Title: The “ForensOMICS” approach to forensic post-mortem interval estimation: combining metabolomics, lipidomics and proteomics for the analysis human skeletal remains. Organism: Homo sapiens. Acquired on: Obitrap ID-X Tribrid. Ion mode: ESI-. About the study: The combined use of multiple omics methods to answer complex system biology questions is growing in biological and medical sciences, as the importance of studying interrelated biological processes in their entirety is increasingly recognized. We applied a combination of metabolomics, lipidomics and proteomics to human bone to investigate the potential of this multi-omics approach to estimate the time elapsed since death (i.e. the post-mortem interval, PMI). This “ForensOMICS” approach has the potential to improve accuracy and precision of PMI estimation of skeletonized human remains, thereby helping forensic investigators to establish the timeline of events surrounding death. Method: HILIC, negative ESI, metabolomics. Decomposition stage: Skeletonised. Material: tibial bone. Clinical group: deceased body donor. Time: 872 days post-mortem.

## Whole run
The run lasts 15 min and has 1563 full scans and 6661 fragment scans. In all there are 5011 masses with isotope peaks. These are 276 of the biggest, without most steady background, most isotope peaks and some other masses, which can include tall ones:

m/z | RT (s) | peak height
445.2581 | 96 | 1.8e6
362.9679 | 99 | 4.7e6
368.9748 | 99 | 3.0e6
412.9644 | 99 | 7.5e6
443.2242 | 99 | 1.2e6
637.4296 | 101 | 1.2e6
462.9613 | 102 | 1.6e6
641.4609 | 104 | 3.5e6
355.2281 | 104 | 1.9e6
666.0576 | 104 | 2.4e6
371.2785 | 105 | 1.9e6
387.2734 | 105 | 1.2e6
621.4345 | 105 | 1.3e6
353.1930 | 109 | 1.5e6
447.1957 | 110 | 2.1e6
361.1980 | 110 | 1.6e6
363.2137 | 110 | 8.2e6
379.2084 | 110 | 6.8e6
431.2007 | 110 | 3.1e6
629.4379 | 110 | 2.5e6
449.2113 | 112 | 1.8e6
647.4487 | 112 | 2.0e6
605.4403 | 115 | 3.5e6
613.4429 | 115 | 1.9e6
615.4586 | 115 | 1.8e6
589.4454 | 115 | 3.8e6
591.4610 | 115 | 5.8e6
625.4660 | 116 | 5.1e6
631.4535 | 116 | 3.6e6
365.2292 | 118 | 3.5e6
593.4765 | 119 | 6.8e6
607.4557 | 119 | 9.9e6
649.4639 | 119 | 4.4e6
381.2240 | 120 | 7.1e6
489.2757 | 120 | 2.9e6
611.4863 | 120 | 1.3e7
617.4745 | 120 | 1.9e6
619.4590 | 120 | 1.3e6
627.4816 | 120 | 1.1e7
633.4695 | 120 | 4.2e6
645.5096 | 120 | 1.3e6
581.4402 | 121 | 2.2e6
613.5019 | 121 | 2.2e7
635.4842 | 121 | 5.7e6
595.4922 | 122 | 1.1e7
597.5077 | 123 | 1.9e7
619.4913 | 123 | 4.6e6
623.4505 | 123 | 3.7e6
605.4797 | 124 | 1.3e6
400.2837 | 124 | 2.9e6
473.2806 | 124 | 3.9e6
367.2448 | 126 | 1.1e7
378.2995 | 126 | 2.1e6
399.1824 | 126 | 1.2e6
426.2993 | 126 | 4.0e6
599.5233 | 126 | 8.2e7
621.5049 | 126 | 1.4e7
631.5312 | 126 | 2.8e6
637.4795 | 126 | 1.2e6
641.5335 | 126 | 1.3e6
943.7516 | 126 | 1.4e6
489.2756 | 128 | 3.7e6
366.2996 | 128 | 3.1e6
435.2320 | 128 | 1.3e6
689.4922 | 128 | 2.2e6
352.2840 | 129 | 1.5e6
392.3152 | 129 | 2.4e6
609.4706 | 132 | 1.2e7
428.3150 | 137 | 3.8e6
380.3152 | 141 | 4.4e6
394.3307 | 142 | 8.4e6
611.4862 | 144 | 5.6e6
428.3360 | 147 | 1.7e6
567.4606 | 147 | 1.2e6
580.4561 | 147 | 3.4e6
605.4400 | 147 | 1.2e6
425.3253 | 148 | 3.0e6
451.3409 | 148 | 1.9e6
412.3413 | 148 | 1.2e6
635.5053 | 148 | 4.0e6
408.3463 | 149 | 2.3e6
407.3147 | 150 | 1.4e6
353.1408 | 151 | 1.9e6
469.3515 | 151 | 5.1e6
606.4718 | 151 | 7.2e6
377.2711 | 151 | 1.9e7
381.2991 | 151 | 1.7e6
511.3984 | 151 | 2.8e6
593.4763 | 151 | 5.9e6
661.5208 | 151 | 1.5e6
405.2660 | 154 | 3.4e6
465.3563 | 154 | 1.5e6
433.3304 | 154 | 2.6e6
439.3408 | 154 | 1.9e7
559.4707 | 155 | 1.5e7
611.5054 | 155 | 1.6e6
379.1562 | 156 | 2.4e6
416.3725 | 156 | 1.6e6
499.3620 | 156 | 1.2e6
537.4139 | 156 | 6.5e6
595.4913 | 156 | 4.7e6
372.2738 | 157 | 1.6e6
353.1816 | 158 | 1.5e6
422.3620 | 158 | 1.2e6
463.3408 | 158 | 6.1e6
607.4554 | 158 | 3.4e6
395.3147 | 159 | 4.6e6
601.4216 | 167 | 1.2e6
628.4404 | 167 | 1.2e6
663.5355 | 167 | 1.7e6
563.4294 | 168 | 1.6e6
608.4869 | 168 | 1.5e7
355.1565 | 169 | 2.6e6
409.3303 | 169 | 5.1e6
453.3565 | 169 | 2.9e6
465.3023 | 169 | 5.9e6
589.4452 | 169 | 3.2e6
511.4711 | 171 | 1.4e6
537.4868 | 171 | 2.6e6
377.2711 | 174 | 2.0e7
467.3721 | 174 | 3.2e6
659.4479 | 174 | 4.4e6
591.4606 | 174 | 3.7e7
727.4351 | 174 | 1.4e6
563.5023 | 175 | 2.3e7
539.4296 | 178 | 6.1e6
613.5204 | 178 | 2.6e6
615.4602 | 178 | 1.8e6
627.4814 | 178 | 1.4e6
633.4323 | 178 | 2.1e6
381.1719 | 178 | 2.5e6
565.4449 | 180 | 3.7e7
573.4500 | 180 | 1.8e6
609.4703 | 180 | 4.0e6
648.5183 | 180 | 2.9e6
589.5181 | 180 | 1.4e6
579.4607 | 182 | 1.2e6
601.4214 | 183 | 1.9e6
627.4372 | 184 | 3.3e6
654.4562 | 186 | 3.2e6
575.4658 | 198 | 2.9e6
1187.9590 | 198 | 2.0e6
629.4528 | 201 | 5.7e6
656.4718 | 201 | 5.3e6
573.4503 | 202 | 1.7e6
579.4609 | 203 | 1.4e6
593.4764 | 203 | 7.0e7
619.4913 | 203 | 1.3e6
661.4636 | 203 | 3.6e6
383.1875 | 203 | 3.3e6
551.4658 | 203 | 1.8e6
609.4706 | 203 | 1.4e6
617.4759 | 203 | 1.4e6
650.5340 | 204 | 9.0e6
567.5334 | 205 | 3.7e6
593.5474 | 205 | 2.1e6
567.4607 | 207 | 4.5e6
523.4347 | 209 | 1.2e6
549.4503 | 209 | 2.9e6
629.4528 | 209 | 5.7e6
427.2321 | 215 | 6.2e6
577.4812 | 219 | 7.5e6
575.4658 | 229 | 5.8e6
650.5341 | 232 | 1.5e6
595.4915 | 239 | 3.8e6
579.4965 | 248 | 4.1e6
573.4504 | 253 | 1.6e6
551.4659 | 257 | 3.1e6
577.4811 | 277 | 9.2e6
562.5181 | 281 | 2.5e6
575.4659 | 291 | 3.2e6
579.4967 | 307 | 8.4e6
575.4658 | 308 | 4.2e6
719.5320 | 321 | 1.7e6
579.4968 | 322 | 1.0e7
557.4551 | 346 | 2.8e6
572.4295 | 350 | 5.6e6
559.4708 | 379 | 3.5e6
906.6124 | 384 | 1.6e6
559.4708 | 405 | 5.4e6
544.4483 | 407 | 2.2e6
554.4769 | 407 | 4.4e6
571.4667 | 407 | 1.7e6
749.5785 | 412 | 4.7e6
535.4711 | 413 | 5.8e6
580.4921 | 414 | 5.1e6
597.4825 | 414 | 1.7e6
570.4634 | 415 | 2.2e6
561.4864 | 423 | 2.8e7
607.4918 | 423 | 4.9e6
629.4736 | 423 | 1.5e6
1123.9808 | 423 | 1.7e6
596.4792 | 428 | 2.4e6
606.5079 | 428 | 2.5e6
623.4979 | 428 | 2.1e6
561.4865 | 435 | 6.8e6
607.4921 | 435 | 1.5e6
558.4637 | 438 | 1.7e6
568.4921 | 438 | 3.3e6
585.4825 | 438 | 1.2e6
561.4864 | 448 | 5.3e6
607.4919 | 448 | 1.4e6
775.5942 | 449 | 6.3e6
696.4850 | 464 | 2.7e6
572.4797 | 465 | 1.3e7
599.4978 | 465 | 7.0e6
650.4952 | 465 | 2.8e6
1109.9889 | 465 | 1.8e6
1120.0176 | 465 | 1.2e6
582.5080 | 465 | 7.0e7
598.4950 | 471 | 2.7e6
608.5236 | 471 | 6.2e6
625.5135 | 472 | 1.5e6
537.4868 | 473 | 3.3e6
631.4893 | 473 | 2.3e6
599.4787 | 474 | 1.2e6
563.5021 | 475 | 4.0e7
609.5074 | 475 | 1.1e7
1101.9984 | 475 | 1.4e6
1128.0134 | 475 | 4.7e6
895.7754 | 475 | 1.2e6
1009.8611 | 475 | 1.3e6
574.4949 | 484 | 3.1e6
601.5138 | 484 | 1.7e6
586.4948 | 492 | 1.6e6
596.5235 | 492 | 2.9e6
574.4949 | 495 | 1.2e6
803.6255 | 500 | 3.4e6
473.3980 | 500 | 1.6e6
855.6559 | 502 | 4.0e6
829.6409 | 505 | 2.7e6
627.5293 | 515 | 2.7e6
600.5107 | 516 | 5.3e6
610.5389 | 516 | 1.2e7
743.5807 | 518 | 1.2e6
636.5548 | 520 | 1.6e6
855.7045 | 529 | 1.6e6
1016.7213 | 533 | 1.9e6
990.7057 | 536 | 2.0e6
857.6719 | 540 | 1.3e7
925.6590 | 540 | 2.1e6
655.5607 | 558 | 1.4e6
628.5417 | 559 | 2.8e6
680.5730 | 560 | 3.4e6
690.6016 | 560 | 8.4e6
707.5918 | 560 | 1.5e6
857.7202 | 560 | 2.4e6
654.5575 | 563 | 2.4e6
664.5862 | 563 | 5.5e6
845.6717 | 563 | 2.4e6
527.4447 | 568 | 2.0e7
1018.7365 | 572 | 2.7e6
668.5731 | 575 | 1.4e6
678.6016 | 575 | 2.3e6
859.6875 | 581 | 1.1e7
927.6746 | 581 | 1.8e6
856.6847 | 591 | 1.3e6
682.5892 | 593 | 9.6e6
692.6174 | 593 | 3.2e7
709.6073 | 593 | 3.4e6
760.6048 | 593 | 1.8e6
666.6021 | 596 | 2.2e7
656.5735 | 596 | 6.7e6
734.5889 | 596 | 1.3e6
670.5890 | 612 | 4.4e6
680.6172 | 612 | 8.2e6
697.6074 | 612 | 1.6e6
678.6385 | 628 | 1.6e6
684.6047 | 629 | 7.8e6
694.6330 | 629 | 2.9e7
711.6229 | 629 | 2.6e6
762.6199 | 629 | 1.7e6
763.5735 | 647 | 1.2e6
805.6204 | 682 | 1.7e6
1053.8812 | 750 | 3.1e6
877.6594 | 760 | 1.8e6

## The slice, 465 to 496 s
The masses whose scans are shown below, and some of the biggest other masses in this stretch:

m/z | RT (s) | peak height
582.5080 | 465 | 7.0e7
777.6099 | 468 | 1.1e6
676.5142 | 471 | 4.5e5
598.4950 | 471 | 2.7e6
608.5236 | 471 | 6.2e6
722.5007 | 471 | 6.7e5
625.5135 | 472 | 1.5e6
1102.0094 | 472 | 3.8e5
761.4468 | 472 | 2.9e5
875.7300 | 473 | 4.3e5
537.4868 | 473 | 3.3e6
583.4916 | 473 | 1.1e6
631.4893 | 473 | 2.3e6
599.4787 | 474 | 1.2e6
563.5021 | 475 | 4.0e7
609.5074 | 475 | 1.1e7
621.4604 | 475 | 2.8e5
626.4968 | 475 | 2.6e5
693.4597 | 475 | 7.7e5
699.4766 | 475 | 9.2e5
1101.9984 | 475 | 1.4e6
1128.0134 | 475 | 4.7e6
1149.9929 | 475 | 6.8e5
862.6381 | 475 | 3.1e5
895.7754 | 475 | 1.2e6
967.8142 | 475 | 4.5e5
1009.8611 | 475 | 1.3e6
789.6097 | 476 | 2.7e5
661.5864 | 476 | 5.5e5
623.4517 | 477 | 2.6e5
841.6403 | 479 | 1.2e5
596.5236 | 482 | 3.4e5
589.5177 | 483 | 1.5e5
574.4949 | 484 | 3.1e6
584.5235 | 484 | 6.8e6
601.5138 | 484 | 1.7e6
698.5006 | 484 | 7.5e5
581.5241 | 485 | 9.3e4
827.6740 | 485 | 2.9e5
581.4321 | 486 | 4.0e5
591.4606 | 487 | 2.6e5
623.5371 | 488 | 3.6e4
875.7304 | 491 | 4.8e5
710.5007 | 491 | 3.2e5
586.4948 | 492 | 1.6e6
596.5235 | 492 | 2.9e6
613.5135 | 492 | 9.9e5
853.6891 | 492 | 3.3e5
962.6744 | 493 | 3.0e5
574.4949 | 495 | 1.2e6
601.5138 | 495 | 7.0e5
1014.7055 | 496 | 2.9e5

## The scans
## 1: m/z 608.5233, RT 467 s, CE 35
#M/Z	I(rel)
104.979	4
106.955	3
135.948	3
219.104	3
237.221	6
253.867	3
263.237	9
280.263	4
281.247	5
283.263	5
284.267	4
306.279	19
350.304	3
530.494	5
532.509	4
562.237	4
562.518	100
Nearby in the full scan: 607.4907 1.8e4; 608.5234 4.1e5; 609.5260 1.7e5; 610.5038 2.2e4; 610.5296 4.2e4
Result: The ion is C37H70NO5-.
Peak formulas, by exact mass: 237.221: C16H29O-; 263.237: C18H31O-; 280.263: C18H34NO-; 281.247: C18H33O2-; 283.263: C18H35O2-; 306.279: C20H36NO-; 530.494: C35H64NO2- (C2H6O3 lost); 532.509: C35H66NO2- (C2H4O3 lost); 562.518: C36H68NO3- (CH2O2 lost)

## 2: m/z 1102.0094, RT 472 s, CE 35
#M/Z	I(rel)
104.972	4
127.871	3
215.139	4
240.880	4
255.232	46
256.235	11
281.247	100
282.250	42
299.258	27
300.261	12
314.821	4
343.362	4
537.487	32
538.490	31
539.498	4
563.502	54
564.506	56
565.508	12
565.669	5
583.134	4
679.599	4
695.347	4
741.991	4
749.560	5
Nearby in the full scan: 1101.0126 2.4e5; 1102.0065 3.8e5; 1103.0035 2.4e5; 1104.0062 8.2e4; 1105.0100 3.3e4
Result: Best ion formula, uncertain: C70H133O8-. A better scan would help confirm this. Much of the strong signal is not assigned to this ion.

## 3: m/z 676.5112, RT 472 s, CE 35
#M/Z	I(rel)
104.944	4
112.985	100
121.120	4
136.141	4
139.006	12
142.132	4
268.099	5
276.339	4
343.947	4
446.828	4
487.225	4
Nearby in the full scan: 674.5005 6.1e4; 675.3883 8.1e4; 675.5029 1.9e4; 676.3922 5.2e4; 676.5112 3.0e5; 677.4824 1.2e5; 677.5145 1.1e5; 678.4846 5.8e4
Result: The ion is C38H71NNaO7-. This ion alone may not settle the call.
Peak formulas, by exact mass: 112.985: C2H2NaO4-

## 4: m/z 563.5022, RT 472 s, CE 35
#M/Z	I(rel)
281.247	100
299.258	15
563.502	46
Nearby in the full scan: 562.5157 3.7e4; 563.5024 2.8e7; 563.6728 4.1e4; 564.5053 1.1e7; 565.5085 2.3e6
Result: The ion is C36H67O4-.
Peak formulas, by exact mass: 281.247: C18H33O2-; 299.258: C18H35O3-; 563.502: C36H67O4- precursor

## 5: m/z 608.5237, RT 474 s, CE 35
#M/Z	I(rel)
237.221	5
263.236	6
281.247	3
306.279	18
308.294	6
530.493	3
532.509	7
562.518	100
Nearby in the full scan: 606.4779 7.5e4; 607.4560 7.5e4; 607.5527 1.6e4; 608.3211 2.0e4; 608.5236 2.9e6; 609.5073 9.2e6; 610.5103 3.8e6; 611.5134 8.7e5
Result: The ion is C37H70NO5-.
Peak formulas, by exact mass: 237.221: C16H29O-; 263.236: C18H31O-; 306.279: C20H36NO-; 308.294: C20H38NO-; 532.509: C35H66NO2- (C2H4O3 lost); 562.518: C36H68NO3- (CH2O2 lost)

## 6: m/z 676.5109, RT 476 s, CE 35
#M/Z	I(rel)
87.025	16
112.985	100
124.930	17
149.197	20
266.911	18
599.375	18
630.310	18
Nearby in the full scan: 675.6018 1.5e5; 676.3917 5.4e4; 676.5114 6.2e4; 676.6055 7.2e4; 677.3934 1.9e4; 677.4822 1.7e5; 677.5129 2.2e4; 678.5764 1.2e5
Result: The ion is C38H71NNaO7-. This ion alone may not settle the call.
Peak formulas, by exact mass: 112.985: C2H2NaO4-

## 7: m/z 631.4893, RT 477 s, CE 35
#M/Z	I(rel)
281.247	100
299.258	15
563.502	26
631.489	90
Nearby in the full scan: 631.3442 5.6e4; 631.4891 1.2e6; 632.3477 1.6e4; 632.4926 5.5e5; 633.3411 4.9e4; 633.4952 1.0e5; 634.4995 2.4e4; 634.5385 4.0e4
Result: Appears at about the same time as scan 4, and together they fit one molecule, C36H68O4, as [M-H]- there and [M-H+HCOONa]- here. Likely FAHFA 36:1, CCCCCCCCC=CCCCCCCCC(=O)OC(CCCCCCCCC)CCCCCCCC(=O)O or a close isomer (C36H68O4, [M-H+HCOONa]-). Class: Fatty Acyls. This ion alone may not settle the call.
Peak formulas, by exact mass: 299.258: C18H35O3-; 631.489: C37H68NaO6- precursor

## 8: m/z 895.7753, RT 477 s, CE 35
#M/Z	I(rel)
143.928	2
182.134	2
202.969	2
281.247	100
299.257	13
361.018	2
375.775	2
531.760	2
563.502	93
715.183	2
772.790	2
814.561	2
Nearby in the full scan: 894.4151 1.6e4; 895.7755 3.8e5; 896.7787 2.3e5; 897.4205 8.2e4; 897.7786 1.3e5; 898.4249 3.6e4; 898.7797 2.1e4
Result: Best ion formula, uncertain: C58H103O6-.
Peak formulas, by exact mass: 281.247: C18H33O2-; 299.257: C18H35O3-; 563.502: C36H67O4-

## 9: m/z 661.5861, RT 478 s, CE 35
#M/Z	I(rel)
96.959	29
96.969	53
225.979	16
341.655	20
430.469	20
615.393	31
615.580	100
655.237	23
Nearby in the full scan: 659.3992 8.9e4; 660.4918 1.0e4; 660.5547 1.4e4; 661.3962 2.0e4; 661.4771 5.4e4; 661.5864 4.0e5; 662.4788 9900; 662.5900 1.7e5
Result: Reads as inorganic or metal-containing ion.

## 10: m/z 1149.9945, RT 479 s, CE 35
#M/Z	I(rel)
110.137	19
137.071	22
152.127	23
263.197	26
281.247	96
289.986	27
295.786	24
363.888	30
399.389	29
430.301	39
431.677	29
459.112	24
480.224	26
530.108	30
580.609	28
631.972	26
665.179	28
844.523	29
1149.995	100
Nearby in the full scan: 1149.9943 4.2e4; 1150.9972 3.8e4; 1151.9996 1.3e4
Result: Elutes with scan 7, and the two masses fit one molecule, C36H68O4, as [M-H+HCOONa]- there and [2M+Na-2H]- here. The ion is then C72H134NaO8-.

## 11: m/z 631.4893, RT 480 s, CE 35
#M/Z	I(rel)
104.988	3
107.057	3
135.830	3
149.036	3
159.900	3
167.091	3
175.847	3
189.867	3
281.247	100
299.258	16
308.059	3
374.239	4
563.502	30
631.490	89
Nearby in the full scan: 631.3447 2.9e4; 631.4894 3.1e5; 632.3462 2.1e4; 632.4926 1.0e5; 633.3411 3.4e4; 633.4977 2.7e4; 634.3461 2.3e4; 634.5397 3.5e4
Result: Appears at about the same time as scan 4, and the two masses fit one molecule, C36H68O4, as [M-H]- there and [M-H+HCOONa]- here. Tentatively FAHFA 36:1, CCCCCCCCC=CCCCCCCCC(=O)OC(CCCCCCCCC)CCCCCCCC(=O)O or a related isomer (C36H68O4, [M-H+HCOONa]-). This ion alone may not settle the call.
Peak formulas, by exact mass: 299.258: C18H35O3-; 631.490: C37H68NaO6- precursor

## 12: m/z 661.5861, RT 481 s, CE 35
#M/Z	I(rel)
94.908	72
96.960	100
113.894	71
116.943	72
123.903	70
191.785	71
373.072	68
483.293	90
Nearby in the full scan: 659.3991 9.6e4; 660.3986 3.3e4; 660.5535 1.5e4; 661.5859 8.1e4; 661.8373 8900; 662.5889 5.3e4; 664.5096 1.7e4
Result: Reads as inorganic or metal-containing ion.

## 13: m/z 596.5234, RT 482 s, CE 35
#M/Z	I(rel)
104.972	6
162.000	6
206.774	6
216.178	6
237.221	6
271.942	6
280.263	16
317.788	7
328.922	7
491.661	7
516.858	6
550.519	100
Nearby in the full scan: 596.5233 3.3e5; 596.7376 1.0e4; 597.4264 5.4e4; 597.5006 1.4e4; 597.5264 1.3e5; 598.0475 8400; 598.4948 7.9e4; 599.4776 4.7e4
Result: Best ion formula, uncertain: C36H70NO5-. Class: Sphingolipids.
Peak formulas, by exact mass: 237.221: C16H29O-; 280.263: C18H34NO-; 550.519: C35H68NO3- (CH2O2 lost)

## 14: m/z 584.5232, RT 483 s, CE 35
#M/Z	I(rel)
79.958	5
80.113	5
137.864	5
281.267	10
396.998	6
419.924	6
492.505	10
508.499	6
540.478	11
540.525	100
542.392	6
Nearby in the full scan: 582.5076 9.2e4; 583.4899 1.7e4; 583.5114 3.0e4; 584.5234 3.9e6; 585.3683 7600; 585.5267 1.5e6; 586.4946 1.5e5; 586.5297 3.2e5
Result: Reads as inorganic or metal-containing ion.

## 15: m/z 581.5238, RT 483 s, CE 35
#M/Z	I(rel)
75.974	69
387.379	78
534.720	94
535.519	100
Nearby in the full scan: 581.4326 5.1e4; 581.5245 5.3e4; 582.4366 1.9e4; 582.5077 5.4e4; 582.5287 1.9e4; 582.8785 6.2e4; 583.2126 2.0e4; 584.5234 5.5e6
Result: The ion is C35H69N2O4-. Class: Fatty Acyls. A better scan would help confirm this.
Peak formulas, by exact mass: 387.379: C24H51O3-; 535.519: C34H67N2O2- (CH2O2 lost)

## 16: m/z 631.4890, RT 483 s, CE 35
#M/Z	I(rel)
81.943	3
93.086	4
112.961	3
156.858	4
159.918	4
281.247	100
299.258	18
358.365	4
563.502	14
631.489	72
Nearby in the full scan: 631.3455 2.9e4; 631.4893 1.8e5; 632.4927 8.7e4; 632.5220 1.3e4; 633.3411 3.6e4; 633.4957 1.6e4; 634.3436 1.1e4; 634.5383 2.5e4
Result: Appears at about the same time as scan 4, and the two masses fit one molecule, C36H68O4, as [M-H]- there and [M-H+HCOONa]- here. From this scan alone: Ranked ion formulas (unconfirmed): C34H67N2O8-, score 0.38. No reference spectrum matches.

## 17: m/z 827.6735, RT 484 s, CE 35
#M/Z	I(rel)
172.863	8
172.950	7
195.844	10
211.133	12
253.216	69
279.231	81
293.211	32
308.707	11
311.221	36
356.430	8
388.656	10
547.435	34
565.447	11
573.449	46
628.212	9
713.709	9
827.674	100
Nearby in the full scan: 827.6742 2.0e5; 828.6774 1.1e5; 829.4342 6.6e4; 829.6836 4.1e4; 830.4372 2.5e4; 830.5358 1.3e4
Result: Best ion formula, uncertain: C52H91O7-.
Peak formulas, by exact mass: 211.133: C12H19O3-; 253.216: C16H29O2-; 279.231: C18H31O2-; 293.211: C18H29O3-; 311.221: C18H31O4-; 547.435: C34H59O5-; 565.447: C34H61O6-; 573.449: C36H61O5-; 827.674: C52H91O7- precursor

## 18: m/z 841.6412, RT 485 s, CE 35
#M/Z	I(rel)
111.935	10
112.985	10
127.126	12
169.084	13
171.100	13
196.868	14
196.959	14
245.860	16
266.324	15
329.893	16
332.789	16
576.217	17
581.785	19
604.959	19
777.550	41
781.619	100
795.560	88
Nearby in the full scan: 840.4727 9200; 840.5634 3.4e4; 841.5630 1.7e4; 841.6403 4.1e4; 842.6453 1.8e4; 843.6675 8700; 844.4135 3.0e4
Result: The ion is C47H90N2O8P-. A better scan would help confirm this. Much of the strong signal is not assigned to this ion.

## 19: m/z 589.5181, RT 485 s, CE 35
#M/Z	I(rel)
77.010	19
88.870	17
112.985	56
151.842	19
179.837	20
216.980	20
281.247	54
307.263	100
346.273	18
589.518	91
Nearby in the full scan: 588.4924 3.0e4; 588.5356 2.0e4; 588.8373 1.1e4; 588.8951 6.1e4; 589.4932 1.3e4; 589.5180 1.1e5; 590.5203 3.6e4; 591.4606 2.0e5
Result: Best ion formula, uncertain: C38H69O4-.

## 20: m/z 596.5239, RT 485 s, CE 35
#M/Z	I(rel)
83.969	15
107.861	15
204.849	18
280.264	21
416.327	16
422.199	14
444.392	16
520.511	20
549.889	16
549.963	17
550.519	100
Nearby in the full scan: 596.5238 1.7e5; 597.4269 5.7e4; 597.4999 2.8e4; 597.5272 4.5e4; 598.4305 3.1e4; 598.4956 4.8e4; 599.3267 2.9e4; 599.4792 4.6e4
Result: Best ion formula, uncertain: C36H70NO5-.
Peak formulas, by exact mass: 280.264: C18H34NO-; 520.511: C34H66NO2- (C2H4O3 lost); 550.519: C35H68NO3- (CH2O2 lost)

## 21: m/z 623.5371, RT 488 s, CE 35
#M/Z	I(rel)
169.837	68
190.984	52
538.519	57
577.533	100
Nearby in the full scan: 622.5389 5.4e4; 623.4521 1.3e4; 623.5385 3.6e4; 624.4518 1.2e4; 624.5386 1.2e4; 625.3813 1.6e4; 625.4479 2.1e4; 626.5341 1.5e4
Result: Reads as inorganic or metal-containing ion.

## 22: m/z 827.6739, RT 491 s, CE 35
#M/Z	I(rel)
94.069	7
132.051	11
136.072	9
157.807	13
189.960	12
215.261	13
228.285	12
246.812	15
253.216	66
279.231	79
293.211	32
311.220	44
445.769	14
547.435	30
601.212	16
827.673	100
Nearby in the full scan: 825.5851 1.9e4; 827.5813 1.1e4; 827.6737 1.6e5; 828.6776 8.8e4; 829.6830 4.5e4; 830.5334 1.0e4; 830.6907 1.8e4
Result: Best ion formula, uncertain: C52H91O7-.
Peak formulas, by exact mass: 253.216: C16H29O2-; 279.231: C18H31O2-; 293.211: C18H29O3-; 311.220: C18H31O4-; 547.435: C34H59O5-; 827.673: C52H91O7- precursor

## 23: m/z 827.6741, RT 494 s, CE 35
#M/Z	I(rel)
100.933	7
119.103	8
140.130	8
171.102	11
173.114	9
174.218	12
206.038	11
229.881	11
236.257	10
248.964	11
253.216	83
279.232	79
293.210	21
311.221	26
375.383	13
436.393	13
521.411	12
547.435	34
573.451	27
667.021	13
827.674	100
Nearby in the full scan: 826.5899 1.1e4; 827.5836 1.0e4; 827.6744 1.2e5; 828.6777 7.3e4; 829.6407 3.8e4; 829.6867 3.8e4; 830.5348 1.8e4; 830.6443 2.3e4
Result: Best ion formula, uncertain: C52H91O7-.
Peak formulas, by exact mass: 171.102: C9H15O3-; 253.216: C16H29O2-; 279.232: C18H31O2-; 293.210: C18H29O3-; 311.221: C18H31O4-; 547.435: C34H59O5-; 573.451: C36H61O5-; 827.674: C52H91O7- precursor

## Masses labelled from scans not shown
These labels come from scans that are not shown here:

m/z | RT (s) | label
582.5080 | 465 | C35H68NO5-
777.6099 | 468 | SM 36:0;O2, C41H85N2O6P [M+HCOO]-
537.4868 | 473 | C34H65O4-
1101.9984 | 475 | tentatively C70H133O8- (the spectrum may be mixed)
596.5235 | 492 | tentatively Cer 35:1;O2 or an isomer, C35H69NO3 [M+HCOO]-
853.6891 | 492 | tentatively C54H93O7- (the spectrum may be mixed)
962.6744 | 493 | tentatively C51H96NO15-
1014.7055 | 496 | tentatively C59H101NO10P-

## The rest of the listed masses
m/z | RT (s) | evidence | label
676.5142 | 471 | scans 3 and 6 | probably C38H71NNaO7-
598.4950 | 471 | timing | probably [M+Cl]- of the molecule that gives 608.5236 (C36H69NO3)
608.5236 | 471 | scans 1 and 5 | C37H70NO5-, which with 598.4950 and 625.5135 fits [M+HCOO]- of C36H69NO3
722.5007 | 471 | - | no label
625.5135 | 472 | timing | probably [M+NO3]- of the molecule that gives 608.5236 (C36H69NO3)
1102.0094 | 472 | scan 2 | tentatively C70H133O8- (the spectrum may be mixed)
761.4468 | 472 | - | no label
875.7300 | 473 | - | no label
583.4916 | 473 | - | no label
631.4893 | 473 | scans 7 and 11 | likely FAHFA 36:1 or an isomer, C36H68O4 [M-H+HCOONa]-
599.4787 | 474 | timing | probably [M+Cl]- of the molecule that gives 631.4893 (likely FAHFA 36:1 or an isomer)
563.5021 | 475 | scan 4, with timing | probably [M-H]- of the molecule that gives 631.4893 (likely FAHFA 36:1 or an isomer)
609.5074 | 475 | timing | probably [M+HCOO]- of the molecule that gives 631.4893 (likely FAHFA 36:1 or an isomer)
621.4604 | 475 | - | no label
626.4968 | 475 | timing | probably [M+NO3]- of the molecule that gives 631.4893 (likely FAHFA 36:1 or an isomer)
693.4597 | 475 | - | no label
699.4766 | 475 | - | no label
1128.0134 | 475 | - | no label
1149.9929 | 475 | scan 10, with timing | probably [2M+Na-2H]- of the molecule that gives 631.4893 (likely FAHFA 36:1 or an isomer)
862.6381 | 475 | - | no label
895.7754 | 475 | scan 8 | tentatively C58H103O6-
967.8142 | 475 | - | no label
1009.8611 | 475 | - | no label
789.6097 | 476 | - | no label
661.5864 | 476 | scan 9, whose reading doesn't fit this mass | no label
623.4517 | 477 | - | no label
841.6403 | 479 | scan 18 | probably C47H90N2O8P- (the spectrum may be mixed)
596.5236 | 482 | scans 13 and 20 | tentatively C36H70NO5-
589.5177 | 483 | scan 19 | tentatively C38H69O4-
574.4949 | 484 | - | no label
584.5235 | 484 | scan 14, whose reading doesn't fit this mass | no label
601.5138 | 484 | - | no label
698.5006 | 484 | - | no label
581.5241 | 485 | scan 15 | probably C35H69N2O4-
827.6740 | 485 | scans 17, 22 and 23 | tentatively C52H91O7-
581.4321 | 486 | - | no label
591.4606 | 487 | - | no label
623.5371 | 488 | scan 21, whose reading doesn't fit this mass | no label
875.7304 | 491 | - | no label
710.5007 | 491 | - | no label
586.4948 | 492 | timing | probably [M+Cl]- of the molecule that gives 596.5235 (tentatively Cer 35:1;O2 or an isomer)
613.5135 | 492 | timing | probably [M+NO3]- of the molecule that gives 596.5235 (tentatively Cer 35:1;O2 or an isomer)
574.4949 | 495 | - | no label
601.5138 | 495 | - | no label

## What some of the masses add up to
- At 471 s, 3 masses probably come from one molecule, C36H69NO3: 608.5236 [M+HCOO]-, 598.4950 [M+Cl]- and 625.5135 [M+NO3]-.
- At 473 s, 6 masses probably come from one molecule, likely FAHFA 36:1 or an isomer (C36H68O4): 631.4893 [M-H+HCOONa]-, 563.5021 [M-H]-, 609.5074 [M+HCOO]-, 599.4787 [M+Cl]-, 626.4968 [M+NO3]- and 1149.9929 [2M+Na-2H]-.
- At 492 s, 3 masses probably come from one molecule, tentatively Cer 35:1;O2 or an isomer (C35H69NO3): 596.5235 [M+HCOO]-, 586.4948 [M+Cl]- and 613.5135 [M+NO3]-.